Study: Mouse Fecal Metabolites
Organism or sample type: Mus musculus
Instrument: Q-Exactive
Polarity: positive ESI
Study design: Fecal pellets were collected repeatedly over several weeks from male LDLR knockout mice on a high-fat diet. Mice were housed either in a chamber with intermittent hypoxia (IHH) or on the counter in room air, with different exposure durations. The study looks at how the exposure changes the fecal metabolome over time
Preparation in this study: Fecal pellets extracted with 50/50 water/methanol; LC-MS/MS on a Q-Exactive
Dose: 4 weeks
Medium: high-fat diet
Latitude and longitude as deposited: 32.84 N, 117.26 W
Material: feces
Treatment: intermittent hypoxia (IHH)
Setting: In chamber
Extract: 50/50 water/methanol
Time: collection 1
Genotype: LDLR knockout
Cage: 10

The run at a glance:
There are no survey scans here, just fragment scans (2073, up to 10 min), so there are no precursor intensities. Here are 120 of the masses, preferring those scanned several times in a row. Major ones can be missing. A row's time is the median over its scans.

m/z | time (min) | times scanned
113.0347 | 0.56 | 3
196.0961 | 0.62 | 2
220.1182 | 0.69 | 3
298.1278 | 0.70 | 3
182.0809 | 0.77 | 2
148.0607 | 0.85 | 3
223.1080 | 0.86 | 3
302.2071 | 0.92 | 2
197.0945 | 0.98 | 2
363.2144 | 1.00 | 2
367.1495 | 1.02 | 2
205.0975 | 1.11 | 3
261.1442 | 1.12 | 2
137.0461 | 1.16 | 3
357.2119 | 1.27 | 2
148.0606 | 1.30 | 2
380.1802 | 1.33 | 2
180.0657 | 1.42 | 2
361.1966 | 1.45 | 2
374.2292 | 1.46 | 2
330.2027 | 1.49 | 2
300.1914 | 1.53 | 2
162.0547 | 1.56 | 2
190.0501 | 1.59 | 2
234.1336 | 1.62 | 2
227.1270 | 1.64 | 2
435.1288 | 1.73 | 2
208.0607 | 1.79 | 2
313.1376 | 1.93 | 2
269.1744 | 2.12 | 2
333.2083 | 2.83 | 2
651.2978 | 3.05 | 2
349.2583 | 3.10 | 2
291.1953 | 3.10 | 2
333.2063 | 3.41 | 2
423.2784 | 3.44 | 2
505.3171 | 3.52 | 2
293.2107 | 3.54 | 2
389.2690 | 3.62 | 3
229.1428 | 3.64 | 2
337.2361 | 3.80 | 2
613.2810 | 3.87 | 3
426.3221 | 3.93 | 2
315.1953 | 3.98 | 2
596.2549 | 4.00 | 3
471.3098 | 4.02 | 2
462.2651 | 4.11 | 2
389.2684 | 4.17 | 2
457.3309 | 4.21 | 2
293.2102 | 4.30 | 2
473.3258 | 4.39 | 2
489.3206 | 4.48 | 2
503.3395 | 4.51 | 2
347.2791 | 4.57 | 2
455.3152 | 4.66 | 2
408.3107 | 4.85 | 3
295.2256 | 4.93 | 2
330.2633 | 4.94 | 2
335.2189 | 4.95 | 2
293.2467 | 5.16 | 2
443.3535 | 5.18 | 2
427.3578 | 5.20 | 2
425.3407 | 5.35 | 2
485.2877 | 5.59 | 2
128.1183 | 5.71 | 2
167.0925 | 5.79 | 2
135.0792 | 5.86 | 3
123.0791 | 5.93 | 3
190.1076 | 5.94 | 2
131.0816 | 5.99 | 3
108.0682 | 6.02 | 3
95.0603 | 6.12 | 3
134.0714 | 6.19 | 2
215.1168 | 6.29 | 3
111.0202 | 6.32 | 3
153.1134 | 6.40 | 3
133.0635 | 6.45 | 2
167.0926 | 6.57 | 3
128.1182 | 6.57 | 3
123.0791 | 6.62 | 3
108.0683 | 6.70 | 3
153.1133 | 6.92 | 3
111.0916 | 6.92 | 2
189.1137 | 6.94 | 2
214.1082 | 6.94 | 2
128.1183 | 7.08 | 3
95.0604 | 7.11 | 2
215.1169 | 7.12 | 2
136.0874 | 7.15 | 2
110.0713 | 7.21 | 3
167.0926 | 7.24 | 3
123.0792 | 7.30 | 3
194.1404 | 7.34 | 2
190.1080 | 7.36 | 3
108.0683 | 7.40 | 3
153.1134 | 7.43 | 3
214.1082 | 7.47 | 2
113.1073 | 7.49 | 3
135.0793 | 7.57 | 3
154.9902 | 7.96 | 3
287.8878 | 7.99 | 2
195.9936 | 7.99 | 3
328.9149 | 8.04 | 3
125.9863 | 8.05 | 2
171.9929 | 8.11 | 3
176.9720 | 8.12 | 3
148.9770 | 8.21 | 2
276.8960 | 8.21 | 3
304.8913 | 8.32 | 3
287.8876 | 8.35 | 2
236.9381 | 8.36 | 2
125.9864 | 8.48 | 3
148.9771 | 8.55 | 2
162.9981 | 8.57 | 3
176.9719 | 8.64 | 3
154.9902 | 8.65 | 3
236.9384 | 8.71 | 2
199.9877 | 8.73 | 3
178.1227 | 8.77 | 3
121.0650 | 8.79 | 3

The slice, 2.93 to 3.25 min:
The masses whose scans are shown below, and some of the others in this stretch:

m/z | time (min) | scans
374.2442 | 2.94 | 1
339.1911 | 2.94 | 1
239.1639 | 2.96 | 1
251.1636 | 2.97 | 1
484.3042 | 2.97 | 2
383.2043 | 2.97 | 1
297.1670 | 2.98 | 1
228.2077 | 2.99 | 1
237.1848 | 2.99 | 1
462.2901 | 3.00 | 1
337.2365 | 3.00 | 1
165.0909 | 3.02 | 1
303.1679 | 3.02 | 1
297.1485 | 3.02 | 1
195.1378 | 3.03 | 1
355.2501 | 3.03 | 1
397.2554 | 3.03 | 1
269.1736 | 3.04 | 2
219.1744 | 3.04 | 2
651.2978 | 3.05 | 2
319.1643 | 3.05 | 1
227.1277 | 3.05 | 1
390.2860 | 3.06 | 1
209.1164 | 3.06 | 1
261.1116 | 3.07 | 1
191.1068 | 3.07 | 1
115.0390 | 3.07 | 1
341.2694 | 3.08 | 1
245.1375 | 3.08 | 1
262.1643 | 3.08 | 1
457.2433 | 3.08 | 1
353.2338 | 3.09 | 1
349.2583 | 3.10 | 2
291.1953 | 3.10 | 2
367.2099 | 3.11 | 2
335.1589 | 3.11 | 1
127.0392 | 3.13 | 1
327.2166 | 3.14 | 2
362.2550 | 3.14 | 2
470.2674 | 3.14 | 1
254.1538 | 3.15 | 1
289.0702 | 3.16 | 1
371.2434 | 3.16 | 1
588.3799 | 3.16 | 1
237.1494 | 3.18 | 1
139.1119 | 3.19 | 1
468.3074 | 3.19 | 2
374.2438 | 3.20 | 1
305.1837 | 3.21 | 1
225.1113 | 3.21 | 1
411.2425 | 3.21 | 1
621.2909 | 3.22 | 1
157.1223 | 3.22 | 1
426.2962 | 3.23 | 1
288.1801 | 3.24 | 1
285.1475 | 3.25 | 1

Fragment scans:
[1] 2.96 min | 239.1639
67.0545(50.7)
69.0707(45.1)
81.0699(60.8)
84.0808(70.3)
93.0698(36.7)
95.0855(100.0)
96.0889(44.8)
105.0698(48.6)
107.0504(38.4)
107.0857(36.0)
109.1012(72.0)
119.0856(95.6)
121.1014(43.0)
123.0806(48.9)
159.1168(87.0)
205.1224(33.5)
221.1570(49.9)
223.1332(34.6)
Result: By mass alone: 119.0856 C9H11+, 109.1012 C8H13+, 95.0855 C7H11+, 81.0699 C6H9+, 67.0545 C5H7+. Formula: undetermined. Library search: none.

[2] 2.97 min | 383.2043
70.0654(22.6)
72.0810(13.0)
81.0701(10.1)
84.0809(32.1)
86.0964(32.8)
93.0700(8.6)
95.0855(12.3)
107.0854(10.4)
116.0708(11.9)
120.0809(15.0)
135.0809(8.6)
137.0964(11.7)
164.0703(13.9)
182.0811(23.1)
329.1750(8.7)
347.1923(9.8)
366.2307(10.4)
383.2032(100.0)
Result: Neutral losses: 3 H2O to 329.1750. By mass alone: 120.0809 C8H10N+, 86.0964 C5H12N+, 84.0809 C5H10N+, 72.0810 C4H10N+, 70.0654 C4H8N+. Possible markers: 120.0809 (phenylalanine immonium), 86.0964 (leucine or isoleucine immonium), 84.0809 (lysine or pipecolate immonium). Formula: undetermined. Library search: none.

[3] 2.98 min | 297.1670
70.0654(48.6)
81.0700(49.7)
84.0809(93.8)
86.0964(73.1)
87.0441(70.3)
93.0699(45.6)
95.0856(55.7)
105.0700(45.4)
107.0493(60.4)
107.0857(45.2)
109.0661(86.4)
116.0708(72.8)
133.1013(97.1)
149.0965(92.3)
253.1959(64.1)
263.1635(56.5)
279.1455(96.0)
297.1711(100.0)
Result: By mass alone: 133.1013 C10H13+, 116.0708 C5H10NO2+, 109.0661 C7H9O+, 86.0964 C5H12N+, 84.0809 C5H10N+. Possible markers: 86.0964 (leucine or isoleucine immonium), 84.0809 (lysine or pipecolate immonium). Formula: undetermined. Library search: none.

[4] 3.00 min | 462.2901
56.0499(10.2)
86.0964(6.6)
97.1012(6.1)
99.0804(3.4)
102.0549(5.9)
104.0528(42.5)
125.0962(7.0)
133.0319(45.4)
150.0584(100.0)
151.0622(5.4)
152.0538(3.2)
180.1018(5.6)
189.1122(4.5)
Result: Tentative composition C23H44NO6S+. (p = 0.72)

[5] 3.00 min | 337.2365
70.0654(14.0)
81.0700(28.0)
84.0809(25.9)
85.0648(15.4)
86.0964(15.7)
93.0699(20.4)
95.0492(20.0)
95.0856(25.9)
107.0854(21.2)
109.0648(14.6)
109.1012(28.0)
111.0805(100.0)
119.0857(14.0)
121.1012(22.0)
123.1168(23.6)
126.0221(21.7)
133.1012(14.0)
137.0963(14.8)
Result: By mass alone: 123.1168 C9H15+, 109.1012 C8H13+, 95.0856 C7H11+, 84.0809 C5H10N+, 81.0700 C6H9+. Possible markers: 84.0809 (lysine or pipecolate immonium). Formula: undetermined. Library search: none.

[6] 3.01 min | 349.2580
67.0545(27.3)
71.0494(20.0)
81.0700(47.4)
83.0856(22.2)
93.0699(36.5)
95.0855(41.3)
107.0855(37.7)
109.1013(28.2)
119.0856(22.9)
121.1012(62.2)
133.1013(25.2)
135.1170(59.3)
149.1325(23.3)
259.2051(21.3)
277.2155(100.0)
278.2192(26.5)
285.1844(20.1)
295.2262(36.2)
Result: Neutral losses: 3 H2O to 295.2262. By mass alone: 135.1170 C10H15+, 107.0855 C8H11+, 95.0855 C7H11+, 93.0699 C7H9+, 81.0700 C6H9+. Formula: undetermined. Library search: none.

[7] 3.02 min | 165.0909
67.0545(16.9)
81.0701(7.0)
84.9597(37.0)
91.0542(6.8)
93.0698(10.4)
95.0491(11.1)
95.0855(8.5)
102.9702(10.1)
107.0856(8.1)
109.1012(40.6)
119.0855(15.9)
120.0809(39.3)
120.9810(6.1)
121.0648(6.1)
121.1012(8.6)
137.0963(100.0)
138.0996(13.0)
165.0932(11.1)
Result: Neutral losses: CO to 137.0963, CH2O2 to 119.0855. By mass alone: 120.0809 C8H10N+, 119.0855 C9H11+, 109.1012 C8H13+, 93.0698 C7H9+, 67.0545 C5H7+. Possible markers: 120.0809 (phenylalanine immonium). Formula: undetermined. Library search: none.

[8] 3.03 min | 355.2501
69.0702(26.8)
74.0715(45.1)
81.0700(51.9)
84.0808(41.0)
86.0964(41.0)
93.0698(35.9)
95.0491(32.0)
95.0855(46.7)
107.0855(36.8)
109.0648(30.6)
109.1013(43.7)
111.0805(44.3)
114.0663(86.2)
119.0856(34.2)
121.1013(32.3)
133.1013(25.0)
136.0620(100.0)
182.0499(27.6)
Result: By mass alone: 109.1013 C8H13+, 95.0855 C7H11+, 86.0964 C5H12N+, 81.0700 C6H9+, 74.0715 C2H8N3+. Possible markers: 86.0964 (leucine or isoleucine immonium). Formula candidates: C19H36N2O2P+ 0.28. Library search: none.

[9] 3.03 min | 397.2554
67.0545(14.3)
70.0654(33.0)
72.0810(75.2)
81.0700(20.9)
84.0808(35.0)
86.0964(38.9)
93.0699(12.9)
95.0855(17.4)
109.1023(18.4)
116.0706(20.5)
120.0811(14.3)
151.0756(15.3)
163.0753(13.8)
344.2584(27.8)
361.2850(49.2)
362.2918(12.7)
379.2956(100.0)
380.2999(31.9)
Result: By mass alone: 86.0964 C5H12N+, 84.0808 C5H10N+, 81.0700 C6H9+, 72.0810 C4H10N+, 70.0654 C4H8N+. Possible markers: 86.0964 (leucine or isoleucine immonium), 84.0808 (lysine or pipecolate immonium), 70.0654 (proline immonium). Formula: undetermined. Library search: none.

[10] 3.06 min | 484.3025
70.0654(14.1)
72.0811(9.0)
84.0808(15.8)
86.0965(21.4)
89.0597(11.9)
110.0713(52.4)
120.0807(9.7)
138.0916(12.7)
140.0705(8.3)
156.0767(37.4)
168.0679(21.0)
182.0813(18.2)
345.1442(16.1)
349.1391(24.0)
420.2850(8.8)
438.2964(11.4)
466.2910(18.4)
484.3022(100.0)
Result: Neutral losses: H2O to 466.2910, CH2O2 to 438.2964, CH2O2 + H2O to 420.2850. Ion C24H42N3O7+, likely [M+H]+ of C24H41N3O7; structure open. (p = 0.73) Likely class: Carboxylic acids and derivatives. This scan alone may not settle the call.

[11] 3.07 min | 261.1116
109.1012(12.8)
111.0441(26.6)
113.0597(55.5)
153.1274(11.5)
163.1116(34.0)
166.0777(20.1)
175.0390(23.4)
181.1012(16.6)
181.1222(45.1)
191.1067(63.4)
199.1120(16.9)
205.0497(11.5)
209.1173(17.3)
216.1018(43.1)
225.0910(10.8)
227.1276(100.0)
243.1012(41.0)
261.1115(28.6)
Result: Neutral losses: H2O to 243.1012, 2 H2O to 225.0910, C4H8 to 205.0497. Ion C15H17O4+, likely [M+H]+ of C15H16O4; structure open. (p = 0.88)

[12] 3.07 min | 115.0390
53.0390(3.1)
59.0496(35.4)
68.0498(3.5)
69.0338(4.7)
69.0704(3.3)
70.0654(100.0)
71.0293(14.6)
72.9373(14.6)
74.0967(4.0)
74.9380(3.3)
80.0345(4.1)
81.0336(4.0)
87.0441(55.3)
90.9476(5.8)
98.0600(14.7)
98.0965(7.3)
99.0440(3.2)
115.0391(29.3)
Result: Neutral losses: CO to 87.0441. By mass alone: 87.0441 C4H7O2+, 59.0496 C3H7O+. Formula: undetermined. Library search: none.

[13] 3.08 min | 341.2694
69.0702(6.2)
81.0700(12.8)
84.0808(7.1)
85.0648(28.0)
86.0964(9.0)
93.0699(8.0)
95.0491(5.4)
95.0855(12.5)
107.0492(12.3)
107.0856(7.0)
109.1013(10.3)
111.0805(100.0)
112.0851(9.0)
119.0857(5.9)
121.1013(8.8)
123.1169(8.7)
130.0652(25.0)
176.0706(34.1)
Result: Ion C20H37O4+, likely [M+H]+ of C20H36O4; structure open. (p = 0.77)

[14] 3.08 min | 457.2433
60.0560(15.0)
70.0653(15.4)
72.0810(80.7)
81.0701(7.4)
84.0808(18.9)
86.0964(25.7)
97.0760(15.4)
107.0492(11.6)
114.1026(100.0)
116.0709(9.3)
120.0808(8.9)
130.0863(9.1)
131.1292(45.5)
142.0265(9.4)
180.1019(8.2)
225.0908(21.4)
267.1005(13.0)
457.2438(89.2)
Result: By mass alone: 131.1292 C5H15N4+, 97.0760 C5H9N2+, 86.0964 C5H12N+, 84.0808 C5H10N+, 72.0810 C4H10N+. Possible markers: 86.0964 (leucine or isoleucine immonium), 84.0808 (lysine or pipecolate immonium). Formula candidates: C24H33N4O5+ 0.33. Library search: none.

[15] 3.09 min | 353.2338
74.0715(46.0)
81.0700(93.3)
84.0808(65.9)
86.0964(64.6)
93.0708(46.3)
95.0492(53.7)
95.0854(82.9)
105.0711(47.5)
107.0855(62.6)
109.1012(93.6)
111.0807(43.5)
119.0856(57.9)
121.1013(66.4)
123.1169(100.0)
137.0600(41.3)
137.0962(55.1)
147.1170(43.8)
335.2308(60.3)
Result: By mass alone: 123.1169 C9H15+, 109.1012 C8H13+, 95.0854 C7H11+, 84.0808 C5H10N+, 81.0700 C6H9+. Possible markers: 84.0808 (lysine or pipecolate immonium). Formula candidates: C21H29N4O+ 0.11. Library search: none.

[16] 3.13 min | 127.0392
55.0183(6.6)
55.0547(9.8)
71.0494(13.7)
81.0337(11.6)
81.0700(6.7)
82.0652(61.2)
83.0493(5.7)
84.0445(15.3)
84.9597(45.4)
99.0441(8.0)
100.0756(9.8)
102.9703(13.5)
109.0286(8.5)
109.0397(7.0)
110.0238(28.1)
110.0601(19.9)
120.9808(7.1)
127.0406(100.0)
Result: Neutral losses: H2O to 109.0286, CO to 99.0441, CH2O2 to 81.0337. By mass alone: 55.0547 C4H7+, 55.0183 C3H3O+. Formula: undetermined. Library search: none.

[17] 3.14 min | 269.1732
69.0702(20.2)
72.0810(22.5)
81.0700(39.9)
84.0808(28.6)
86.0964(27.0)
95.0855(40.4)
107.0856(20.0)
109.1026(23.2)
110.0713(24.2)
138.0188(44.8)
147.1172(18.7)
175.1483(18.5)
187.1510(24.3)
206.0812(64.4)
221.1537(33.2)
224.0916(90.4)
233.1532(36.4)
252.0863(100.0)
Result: Neutral losses: 2 H2O to 233.1532. By mass alone: 95.0855 C7H11+, 86.0964 C5H12N+, 84.0808 C5H10N+, 81.0700 C6H9+, 72.0810 C4H10N+. Possible markers: 86.0964 (leucine or isoleucine immonium), 84.0808 (lysine or pipecolate immonium). Formula: undetermined. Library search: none.

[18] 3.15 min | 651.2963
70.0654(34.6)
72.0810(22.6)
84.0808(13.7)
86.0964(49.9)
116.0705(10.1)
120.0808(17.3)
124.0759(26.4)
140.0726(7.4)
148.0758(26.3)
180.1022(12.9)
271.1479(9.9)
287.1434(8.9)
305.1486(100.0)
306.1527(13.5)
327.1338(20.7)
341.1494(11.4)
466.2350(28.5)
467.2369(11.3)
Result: Tentative composition C34H43N4O9+. This scan alone may not settle the call. (p = 0.62)

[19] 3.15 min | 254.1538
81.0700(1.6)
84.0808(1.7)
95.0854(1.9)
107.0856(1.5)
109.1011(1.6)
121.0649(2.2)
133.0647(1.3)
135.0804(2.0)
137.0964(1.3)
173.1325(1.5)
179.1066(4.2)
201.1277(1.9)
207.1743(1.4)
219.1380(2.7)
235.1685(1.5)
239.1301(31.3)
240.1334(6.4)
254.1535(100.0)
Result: Tentative composition C17H20NO+. (p = 0.74)

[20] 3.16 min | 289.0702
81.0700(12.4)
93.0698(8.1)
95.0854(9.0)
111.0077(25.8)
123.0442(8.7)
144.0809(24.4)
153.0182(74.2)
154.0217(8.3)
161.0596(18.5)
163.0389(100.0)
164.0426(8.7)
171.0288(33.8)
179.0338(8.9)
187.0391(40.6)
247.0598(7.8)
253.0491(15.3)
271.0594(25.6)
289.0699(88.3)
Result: Neutral losses: H2O to 271.0594, 2 H2O to 253.0491. [M+H]+ of C15H12O6; a weak lead is 2',3,4,4',6'-pentahydroxychalcone, O=C(C=Cc1ccc(O)c(O)c1)c1c(O)cc(O)cc1O or something close to it. (p = 0.69).
Structure candidates for C15H12O6 [M+H]+, most likely first: 2',3,4,4',6'-pentahydroxychalcone, O=C(C=Cc1ccc(O)c(O)c1)c1c(O)cc(O)cc1O, p=0.18; Eriodictyol, O=C1CC(c2ccc(O)c(O)c2)Oc2cc(O)cc(O)c21, p=0.07; O=C(C=Cc1ccc(O)cc1O)c1c(O)cc(O)cc1O, p=0.03; none of these, p=0.72

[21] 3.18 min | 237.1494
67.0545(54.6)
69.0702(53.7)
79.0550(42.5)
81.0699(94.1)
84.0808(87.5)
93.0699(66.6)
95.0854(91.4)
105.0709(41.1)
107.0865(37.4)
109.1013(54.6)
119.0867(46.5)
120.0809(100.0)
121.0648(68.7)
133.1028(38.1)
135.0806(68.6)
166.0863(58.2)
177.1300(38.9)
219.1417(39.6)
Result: By mass alone: 109.1013 C8H13+, 95.0854 C7H11+, 93.0699 C7H9+, 84.0808 C5H10N+, 81.0699 C6H9+. Possible markers: 84.0808 (lysine or pipecolate immonium). Formula: undetermined. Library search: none.

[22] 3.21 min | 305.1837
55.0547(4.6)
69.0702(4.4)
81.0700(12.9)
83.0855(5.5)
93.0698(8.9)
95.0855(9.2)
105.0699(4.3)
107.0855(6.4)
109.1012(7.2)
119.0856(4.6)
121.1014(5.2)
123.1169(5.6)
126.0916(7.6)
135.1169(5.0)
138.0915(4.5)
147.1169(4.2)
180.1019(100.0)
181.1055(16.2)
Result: Tentative composition C17H25N2O3+. This scan alone may not settle the call. (p = 0.66)

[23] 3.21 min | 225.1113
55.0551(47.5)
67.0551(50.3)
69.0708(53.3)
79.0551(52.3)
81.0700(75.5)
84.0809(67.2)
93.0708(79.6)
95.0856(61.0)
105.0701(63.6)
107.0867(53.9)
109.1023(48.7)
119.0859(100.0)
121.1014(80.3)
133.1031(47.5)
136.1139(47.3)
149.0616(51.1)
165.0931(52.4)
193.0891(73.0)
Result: By mass alone: 119.0859 C9H11+, 105.0701 C8H9+, 93.0708 C7H9+, 84.0809 C5H10N+, 81.0700 C6H9+. Possible markers: 84.0809 (lysine or pipecolate immonium). Formula: undetermined. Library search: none.

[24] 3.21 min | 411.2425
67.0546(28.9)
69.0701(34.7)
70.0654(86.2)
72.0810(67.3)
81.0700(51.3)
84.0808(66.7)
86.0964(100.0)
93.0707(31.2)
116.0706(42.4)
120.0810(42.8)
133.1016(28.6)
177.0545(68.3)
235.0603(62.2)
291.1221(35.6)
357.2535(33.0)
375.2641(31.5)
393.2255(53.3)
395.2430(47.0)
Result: Neutral losses: HCl to 375.2641. By mass alone: 86.0964 C5H12N+, 84.0808 C5H10N+, 81.0700 C6H9+, 72.0810 C4H10N+, 70.0654 C4H8N+. Possible markers: 86.0964 (leucine or isoleucine immonium), 84.0808 (lysine or pipecolate immonium), 70.0654 (proline immonium). Formula: undetermined. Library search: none.

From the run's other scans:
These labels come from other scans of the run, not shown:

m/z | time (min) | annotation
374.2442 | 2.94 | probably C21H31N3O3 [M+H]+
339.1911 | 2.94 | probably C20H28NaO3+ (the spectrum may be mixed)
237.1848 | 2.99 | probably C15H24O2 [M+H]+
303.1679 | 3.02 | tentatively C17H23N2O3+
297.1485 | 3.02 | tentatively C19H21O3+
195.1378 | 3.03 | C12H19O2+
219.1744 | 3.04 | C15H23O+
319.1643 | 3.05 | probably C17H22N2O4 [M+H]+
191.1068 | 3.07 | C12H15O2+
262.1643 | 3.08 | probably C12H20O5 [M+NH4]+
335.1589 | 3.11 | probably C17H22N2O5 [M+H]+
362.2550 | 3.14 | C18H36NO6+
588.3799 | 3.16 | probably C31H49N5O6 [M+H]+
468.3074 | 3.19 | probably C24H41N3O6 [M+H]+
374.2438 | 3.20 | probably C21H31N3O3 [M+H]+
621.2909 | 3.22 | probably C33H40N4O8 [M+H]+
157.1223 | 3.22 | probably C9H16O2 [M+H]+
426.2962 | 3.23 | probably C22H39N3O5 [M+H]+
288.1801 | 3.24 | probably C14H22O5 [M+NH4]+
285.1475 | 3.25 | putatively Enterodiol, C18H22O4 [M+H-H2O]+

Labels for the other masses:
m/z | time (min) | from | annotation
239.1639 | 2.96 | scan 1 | unlabelled
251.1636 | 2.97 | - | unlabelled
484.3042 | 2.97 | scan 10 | probably C24H41N3O7 [M+H]+
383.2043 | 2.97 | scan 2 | unlabelled
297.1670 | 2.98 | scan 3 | unlabelled
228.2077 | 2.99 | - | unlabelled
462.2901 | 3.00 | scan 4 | tentatively C23H44NO6S+
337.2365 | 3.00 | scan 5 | unlabelled
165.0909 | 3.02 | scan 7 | unlabelled
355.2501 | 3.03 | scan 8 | unlabelled
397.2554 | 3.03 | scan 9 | unlabelled
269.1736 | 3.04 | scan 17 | unlabelled
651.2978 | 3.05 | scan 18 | tentatively C34H43N4O9+
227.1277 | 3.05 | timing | probably [M+H-H2O]+ of the molecule that gives 262.1643 (C12H20O5)
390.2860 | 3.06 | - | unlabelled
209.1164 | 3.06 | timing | probably [M+H-2H2O]+ of the molecule that gives 262.1643 (C12H20O5)
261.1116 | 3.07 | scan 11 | probably C15H16O4 [M+H]+
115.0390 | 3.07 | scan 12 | unlabelled
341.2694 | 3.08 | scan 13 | probably C20H36O4 [M+H]+
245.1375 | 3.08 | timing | probably [M+H]+ of the molecule that gives 262.1643 (C12H20O5)
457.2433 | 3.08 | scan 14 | unlabelled
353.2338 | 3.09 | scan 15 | unlabelled
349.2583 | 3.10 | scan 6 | unlabelled
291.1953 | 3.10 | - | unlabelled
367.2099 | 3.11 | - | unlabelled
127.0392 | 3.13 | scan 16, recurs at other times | unlabelled (perhaps background, or a peak's tail)
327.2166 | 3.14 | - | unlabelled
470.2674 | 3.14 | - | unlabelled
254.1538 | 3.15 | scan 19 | tentatively C17H20NO+
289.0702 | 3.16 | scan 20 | tentatively 2',3,4,4',6'-pentahydroxychalcone or an isomer, C15H12O6 [M+H]+
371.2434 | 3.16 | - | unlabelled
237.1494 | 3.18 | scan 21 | unlabelled
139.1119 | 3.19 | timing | probably [M+H-H2O]+ of the molecule that gives 157.1223 (C9H16O2)
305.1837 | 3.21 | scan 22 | tentatively C17H25N2O3+
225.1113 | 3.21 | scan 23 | unlabelled
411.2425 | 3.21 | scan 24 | unlabelled

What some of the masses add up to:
- At 3.08 min, 4 masses probably come from one molecule, C12H20O5: 262.1643 [M+NH4]+, 245.1375 [M+H]+, 227.1277 [M+H-H2O]+ and 209.1164 [M+H-2H2O]+.
- At 3.22 min, 2 masses probably come from one molecule, C9H16O2: 157.1223 [M+H]+ and 139.1119 [M+H-H2O]+.